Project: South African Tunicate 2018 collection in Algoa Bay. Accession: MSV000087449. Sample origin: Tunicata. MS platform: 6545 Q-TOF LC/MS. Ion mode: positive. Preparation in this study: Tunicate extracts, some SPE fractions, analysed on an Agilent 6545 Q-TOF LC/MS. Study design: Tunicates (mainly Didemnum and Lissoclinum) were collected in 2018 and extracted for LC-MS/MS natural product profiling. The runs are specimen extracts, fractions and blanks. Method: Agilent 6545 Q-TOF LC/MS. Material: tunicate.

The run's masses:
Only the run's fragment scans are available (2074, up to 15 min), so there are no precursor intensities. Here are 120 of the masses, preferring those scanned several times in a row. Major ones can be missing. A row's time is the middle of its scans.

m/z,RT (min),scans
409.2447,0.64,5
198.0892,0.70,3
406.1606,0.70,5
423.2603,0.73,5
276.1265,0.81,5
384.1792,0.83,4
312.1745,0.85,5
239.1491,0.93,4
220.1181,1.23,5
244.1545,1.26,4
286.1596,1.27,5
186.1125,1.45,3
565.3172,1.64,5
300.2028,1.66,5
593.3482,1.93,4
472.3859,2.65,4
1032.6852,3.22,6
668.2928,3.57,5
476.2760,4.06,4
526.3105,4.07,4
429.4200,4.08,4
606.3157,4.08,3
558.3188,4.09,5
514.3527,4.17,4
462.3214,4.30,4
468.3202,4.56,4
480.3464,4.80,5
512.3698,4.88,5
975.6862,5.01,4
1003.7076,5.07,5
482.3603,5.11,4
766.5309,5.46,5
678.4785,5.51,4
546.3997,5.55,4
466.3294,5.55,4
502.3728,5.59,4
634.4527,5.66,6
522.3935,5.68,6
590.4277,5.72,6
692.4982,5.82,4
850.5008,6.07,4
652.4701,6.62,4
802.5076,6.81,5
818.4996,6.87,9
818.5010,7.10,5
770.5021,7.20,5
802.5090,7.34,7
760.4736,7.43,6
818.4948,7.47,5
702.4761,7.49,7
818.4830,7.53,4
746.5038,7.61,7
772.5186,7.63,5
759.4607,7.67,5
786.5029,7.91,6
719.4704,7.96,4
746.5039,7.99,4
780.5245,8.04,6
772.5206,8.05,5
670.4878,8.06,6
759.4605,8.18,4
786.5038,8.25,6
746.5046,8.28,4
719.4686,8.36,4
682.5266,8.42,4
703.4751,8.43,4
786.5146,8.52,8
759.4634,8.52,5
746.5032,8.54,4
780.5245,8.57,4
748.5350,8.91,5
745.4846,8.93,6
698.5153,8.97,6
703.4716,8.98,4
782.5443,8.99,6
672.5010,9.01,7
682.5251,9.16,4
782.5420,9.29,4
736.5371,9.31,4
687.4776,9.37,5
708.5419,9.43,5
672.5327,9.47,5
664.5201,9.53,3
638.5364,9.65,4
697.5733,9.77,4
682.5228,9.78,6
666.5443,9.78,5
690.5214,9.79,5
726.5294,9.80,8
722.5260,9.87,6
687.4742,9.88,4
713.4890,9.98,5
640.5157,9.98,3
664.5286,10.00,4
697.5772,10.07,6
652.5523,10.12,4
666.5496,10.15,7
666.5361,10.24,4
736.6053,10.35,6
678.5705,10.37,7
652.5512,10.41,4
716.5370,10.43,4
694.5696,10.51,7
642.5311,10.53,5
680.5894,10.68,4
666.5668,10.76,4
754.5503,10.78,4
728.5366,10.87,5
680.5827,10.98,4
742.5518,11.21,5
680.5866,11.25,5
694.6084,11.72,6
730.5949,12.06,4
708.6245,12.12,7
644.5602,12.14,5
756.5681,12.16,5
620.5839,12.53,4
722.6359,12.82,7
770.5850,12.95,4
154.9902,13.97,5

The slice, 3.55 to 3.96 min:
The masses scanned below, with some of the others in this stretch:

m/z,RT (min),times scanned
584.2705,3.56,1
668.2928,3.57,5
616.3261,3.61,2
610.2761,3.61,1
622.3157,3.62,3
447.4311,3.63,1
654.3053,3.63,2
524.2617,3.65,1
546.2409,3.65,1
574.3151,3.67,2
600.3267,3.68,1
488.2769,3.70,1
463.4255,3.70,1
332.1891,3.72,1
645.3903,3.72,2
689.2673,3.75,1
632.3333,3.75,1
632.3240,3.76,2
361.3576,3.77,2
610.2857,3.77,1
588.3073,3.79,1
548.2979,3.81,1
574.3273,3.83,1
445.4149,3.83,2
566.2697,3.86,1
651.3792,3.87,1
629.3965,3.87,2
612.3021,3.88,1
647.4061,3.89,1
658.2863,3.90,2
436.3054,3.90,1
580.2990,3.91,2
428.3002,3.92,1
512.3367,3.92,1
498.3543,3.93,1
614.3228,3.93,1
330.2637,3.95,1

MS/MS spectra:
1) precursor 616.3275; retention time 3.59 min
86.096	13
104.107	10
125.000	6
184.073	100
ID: Tentatively the lipid LPC 22:6;O3 (C30H50NO10P, [M+H]+). Confidence 0.64.
Fragment ions:
- m/z 86.096 C5H12N+
- m/z 104.107 C5H14NO+
- m/z 125.000 C2H6O4P+

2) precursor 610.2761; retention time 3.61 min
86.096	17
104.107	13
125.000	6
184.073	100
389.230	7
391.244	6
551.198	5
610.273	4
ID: Low-mass fragments fit 104.107 C5H14NO+, 86.096 C5H12N+. Formula: undetermined. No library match.

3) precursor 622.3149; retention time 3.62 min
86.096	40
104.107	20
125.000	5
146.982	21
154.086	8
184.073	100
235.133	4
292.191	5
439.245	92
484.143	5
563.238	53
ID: Best ion formula, uncertain: C30H50NNaO9P+. This scan alone may not settle the call. Confidence 0.86.
Fragment ions:
- m/z 86.096 C5H12N+
- m/z 104.107 C5H14NO+
- m/z 146.982 C2H5NaO4P+
- m/z 154.086 C8H12NO2+
- m/z 235.133 C14H19O3+
- m/z 292.191 C17H26NO3+
- m/z 563.238 C27H41NaO9P+

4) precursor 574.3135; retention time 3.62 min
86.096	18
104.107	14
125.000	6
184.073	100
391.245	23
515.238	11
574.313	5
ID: Likely formula C28H48NO9P ([M+H]+, ion C28H49NO9P+). This scan alone may not settle the call. Confidence 0.84.
Fragment ions:
- m/z 86.096 C5H12N+
- m/z 104.107 C5H14NO+
- m/z 125.000 C2H6O4P+
- m/z 391.245 C23H35O5+
- m/z 515.238 C25H40O9P+
- m/z 574.313 precursor

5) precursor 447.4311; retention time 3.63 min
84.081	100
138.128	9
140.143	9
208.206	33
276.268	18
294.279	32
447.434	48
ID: Likely formula C29H54N2O ([M+H]+, ion C29H55N2O+). Confidence 0.95.
Fragment ions:
- m/z 84.081 C5H10N+
- m/z 138.128 C9H16N+
- m/z 140.143 C9H18N+
- m/z 208.206 C14H26N+
- m/z 276.268 C19H34N+
- m/z 294.279 C19H36NO+
- m/z 447.434 precursor

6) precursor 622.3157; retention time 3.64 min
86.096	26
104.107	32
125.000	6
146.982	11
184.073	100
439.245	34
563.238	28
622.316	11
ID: Ion formula C30H50NNaO9P+; adduct and structure open. Confidence 0.91. Class: Glycerophospholipids.
Fragment ions:
- m/z 86.096 C5H12N+
- m/z 104.107 C5H14NO+
- m/z 146.982 C2H5NaO4P+
- m/z 563.238 C27H41NaO9P+
- m/z 622.316 precursor

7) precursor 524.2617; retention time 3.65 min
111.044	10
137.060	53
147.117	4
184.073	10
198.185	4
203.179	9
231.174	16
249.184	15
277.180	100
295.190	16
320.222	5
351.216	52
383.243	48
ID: Best ion formula, uncertain: C23H43NO10P+. Another ion of the same compound would help confirm this. Confidence 0.82.
Fragment ions:
- m/z 111.044 C6H7O2+
- m/z 137.060 C8H9O2+
- m/z 147.117 C11H15+
- m/z 198.185 C12H24NO+
- m/z 203.179 C15H23+
- m/z 231.174 C16H23O+
- m/z 249.184 C16H25O2+
- m/z 277.180 C17H25O3+
- m/z 295.190 C17H27O4+
- m/z 320.222 C19H30NO3+
- m/z 351.216 C20H31O5+
- m/z 383.243 C21H35O6+

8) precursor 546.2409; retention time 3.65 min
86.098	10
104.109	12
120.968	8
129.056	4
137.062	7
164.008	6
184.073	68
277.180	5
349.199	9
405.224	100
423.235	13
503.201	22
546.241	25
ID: Best ion formula, uncertain: C23H42NNaO10P+. This scan alone may not settle the call. Confidence 0.80.
Fragment ions:
- m/z 120.968 C2H2O4P+
- m/z 164.008 C2H8NNaO4P+
- m/z 277.180 C17H25O3+
- m/z 405.224 C21H34NaO6+
- m/z 423.235 C21H36NaO7+
- m/z 503.201 C21H37NaO10P+
- m/z 546.241 precursor

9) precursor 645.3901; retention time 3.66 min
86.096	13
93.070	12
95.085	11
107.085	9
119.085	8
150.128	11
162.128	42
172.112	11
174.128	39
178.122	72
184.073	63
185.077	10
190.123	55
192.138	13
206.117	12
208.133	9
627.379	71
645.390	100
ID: Neutral losses: H2O to 627.379. Low-mass fragments fit 174.128 C12H16N+, 172.112 C12H14N+, 162.128 C11H16N+, 150.128 C10H16N+, 119.085 C9H11+, 107.085 C8H11+, 95.085 C7H11+, 93.070 C7H9+, 86.096 C5H12N+. Ranked ion formulas (unconfirmed): C39H53N2O6+, score 0.28. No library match.

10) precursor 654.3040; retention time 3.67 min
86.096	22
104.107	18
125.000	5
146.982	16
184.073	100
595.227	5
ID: Low-mass fragments fit 104.107 C5H14NO+, 86.096 C5H12N+. Possible markers: 104.107 (choline). Formula: undetermined. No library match.

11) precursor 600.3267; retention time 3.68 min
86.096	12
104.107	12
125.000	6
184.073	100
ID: Probably PC 22:5;O, C30H50NO9P, as [M+H]+. Confidence 0.82.
Fragment ions:
- m/z 86.096 C5H12N+
- m/z 104.107 C5H14NO+
- m/z 125.000 C2H6O4P+

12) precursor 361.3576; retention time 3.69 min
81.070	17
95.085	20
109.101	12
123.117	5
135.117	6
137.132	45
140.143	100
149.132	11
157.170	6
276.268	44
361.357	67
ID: Likely formula C24H44N2 ([M+H]+, ion C24H45N2+). Confidence 0.98.
Fragment ions:
- m/z 81.070 C6H9+
- m/z 95.085 C7H11+
- m/z 109.101 C8H13+
- m/z 123.117 C9H15+
- m/z 135.117 C10H15+
- m/z 137.132 C10H17+
- m/z 140.143 C9H18N+
- m/z 149.132 C11H17+
- m/z 157.170 C9H21N2+
- m/z 276.268 C19H34N+
- m/z 361.357 precursor

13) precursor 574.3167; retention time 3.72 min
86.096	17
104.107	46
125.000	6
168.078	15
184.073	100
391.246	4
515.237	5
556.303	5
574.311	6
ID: Likely formula C28H48NO9P ([M+H]+, ion C28H49NO9P+). Confidence 0.89.
Fragment ions:
- m/z 86.096 C5H12N+
- m/z 104.107 C5H14NO+
- m/z 125.000 C2H6O4P+
- m/z 168.078 C5H15NO3P+
- m/z 391.246 C23H35O5+
- m/z 556.303 C28H47NO8P+
- m/z 574.311 precursor

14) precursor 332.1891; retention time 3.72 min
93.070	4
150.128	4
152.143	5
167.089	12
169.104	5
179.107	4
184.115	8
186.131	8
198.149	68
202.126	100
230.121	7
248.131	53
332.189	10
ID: Likely formula C16H29NO4S ([M+H]+, ion C16H30NO4S+). Confidence 0.89.
Fragment ions:
- m/z 93.070 C7H9+
- m/z 150.128 C10H16N+
- m/z 152.143 C10H18N+
- m/z 167.089 C10H15S+
- m/z 169.104 C10H17S+
- m/z 179.107 C11H15O2+
- m/z 184.115 C10H18NS+
- m/z 186.131 C10H20NS+
- m/z 198.149 C11H20NO2+
- m/z 202.126 C10H20NOS+
- m/z 230.121 C11H20NO2S+
- m/z 248.131 C11H22NO3S+
- m/z 332.189 precursor

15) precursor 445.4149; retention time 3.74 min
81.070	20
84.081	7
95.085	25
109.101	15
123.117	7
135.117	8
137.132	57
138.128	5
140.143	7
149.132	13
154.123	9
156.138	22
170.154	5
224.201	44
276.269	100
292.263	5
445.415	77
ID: Likely formula C29H52N2O ([M+H]+, ion C29H53N2O+). Confidence 0.95.
Fragment ions:
- m/z 81.070 C6H9+
- m/z 84.081 C5H10N+
- m/z 95.085 C7H11+
- m/z 109.101 C8H13+
- m/z 123.117 C9H15+
- m/z 135.117 C10H15+
- m/z 137.132 C10H17+
- m/z 138.128 C9H16N+
- m/z 140.143 C9H18N+
- m/z 149.132 C11H17+
- m/z 154.123 C9H16NO+
- m/z 156.138 C9H18NO+
- m/z 170.154 C10H20NO+
- m/z 224.201 C14H26NO+
- m/z 276.269 C19H34N+
- m/z 292.263 C19H34NO+
- m/z 445.415 precursor

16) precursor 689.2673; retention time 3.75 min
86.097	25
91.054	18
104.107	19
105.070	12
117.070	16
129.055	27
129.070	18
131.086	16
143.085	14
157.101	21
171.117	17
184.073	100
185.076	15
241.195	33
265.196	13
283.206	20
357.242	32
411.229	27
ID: Low-mass fragments fit 171.117 C13H15+, 157.101 C12H13+, 143.085 C11H11+, 131.086 C10H11+, 129.070 C10H9+, 117.070 C9H9+, 105.070 C8H9+, 104.107 C5H14NO+, 91.054 C7H7+, 86.097 C5H12N+. Possible markers: 104.107 (choline), 91.054 (benzyl or tropylium). Formula: undetermined. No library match.

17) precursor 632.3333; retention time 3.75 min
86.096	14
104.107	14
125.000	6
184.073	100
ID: Low-mass fragments fit 104.107 C5H14NO+, 86.096 C5H12N+. Formula: undetermined. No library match.

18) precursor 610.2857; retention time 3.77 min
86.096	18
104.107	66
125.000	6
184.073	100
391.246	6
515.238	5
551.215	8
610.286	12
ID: Low-mass fragments fit 104.107 C5H14NO+, 86.096 C5H12N+. Possible markers: 104.107 (choline). Formula: undetermined. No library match.

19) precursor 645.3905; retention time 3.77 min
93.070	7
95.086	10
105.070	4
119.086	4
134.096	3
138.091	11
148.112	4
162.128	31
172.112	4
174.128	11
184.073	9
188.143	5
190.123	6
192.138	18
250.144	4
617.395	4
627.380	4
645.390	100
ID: Neutral losses: H2O to 627.380, CO to 617.395. Low-mass fragments fit 174.128 C12H16N+, 172.112 C12H14N+, 162.128 C11H16N+, 148.112 C10H14N+, 134.096 C9H12N+, 119.086 C9H11+, 105.070 C8H9+, 95.086 C7H11+, 93.070 C7H9+. Ranked ion formulas (unconfirmed): C39H53N2O6+, score 0.17. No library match.

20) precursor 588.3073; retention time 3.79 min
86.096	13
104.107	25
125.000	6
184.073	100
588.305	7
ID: Ranked ion formulas (unconfirmed): C32H47NO7P+, score 0.55. If right, neutral C32H46NO7P, [M+H]+. Assuming C32H47NO7P+: assigned product ions: 125.000 C2H6O4P+, 104.107 C5H14NO+, 86.096 C5H12N+. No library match.

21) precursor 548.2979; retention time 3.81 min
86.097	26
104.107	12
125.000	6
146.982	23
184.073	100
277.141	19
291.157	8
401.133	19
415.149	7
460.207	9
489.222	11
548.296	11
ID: Neutral losses: C3H9N to 489.222. Low-mass fragments fit 104.107 C5H14NO+, 86.097 C5H12N+. Formula: undetermined. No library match.

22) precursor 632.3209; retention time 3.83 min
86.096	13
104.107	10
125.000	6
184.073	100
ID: Low-mass fragments fit 104.107 C5H14NO+, 86.096 C5H12N+. Formula: undetermined. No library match.

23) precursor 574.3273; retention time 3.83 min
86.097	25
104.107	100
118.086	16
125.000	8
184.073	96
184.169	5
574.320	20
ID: Ion formula C26H54ClNO8P+; adduct and structure open. Confidence 0.90.
Ranked candidates for C26H54ClNO8P [M]+:
- 0.14 CCCCCCCCC(O)C(Cl)CCCCCCCC(=O)OC(CO)CO[P+]([O-])(O)OCC[N+](C)(C)C
- 0.86 something else
Fragment ions:
- m/z 86.097 C5H12N+
- m/z 104.107 C5H14NO+
- m/z 118.086 C5H12NO2+
- m/z 184.169 C11H22NO+
- m/z 574.320 precursor

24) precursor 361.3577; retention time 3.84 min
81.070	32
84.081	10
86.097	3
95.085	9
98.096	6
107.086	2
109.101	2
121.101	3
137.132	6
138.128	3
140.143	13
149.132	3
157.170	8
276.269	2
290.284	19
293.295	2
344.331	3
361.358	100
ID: Likely formula C24H44N2 ([M+H]+, ion C24H45N2+). Confidence 0.93.
Fragment ions:
- m/z 81.070 C6H9+
- m/z 84.081 C5H10N+
- m/z 86.097 C5H12N+
- m/z 95.085 C7H11+
- m/z 98.096 C6H12N+
- m/z 107.086 C8H11+
- m/z 109.101 C8H13+
- m/z 121.101 C9H13+
- m/z 137.132 C10H17+
- m/z 138.128 C9H16N+
- m/z 140.143 C9H18N+
- m/z 149.132 C11H17+
- m/z 157.170 C9H21N2+
- m/z 276.269 C19H34N+
- m/z 290.284 C20H36N+
- m/z 293.295 C19H37N2+
- m/z 344.331 C24H42N+
- m/z 361.358 precursor

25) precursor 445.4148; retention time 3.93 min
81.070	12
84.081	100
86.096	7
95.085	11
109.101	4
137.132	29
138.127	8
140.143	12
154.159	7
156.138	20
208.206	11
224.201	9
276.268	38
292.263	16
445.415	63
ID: Likely formula C29H52N2O ([M+H]+, ion C29H53N2O+). Confidence 0.92.
Fragment ions:
- m/z 81.070 C6H9+
- m/z 84.081 C5H10N+
- m/z 86.096 C5H12N+
- m/z 95.085 C7H11+
- m/z 109.101 C8H13+
- m/z 137.132 C10H17+
- m/z 138.127 C9H16N+
- m/z 140.143 C9H18N+
- m/z 154.159 C10H20N+
- m/z 156.138 C9H18NO+
- m/z 208.206 C14H26N+
- m/z 224.201 C14H26NO+
- m/z 276.268 C19H34N+
- m/z 292.263 C19H34NO+
- m/z 445.415 precursor

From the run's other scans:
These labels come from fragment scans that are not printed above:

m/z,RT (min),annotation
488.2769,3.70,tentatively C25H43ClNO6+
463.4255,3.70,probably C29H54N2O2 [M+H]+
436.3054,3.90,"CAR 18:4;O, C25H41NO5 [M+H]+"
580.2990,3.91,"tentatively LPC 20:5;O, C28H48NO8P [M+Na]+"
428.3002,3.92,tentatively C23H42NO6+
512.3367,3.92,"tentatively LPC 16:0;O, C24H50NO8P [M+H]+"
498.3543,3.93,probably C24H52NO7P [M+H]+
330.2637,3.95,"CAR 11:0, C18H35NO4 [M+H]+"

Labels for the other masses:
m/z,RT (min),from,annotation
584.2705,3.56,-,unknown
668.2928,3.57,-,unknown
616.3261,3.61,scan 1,"tentatively LPC 22:6;O3, C30H50NO10P [M+H]+"
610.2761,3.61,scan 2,unknown
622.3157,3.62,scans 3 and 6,tentatively C30H50NNaO9P+
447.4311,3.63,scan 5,probably C29H54N2O [M+H]+
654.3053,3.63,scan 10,unknown
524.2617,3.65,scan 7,tentatively C23H43NO10P+
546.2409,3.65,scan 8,tentatively C23H42NNaO10P+
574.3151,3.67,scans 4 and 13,probably C28H48NO9P [M+H]+
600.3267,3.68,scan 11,"likely PC 22:5;O, C30H50NO9P [M+H]+"
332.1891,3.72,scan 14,probably C16H29NO4S [M+H]+
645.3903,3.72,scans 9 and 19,unknown
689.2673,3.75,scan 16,unknown
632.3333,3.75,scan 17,unknown
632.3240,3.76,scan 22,unknown
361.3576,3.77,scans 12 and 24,probably C24H44N2 [M+H]+
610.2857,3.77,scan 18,unknown
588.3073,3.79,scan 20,unknown
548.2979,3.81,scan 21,unknown
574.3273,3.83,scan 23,C26H54ClNO8P+
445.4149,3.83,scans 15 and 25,probably C29H52N2O [M+H]+
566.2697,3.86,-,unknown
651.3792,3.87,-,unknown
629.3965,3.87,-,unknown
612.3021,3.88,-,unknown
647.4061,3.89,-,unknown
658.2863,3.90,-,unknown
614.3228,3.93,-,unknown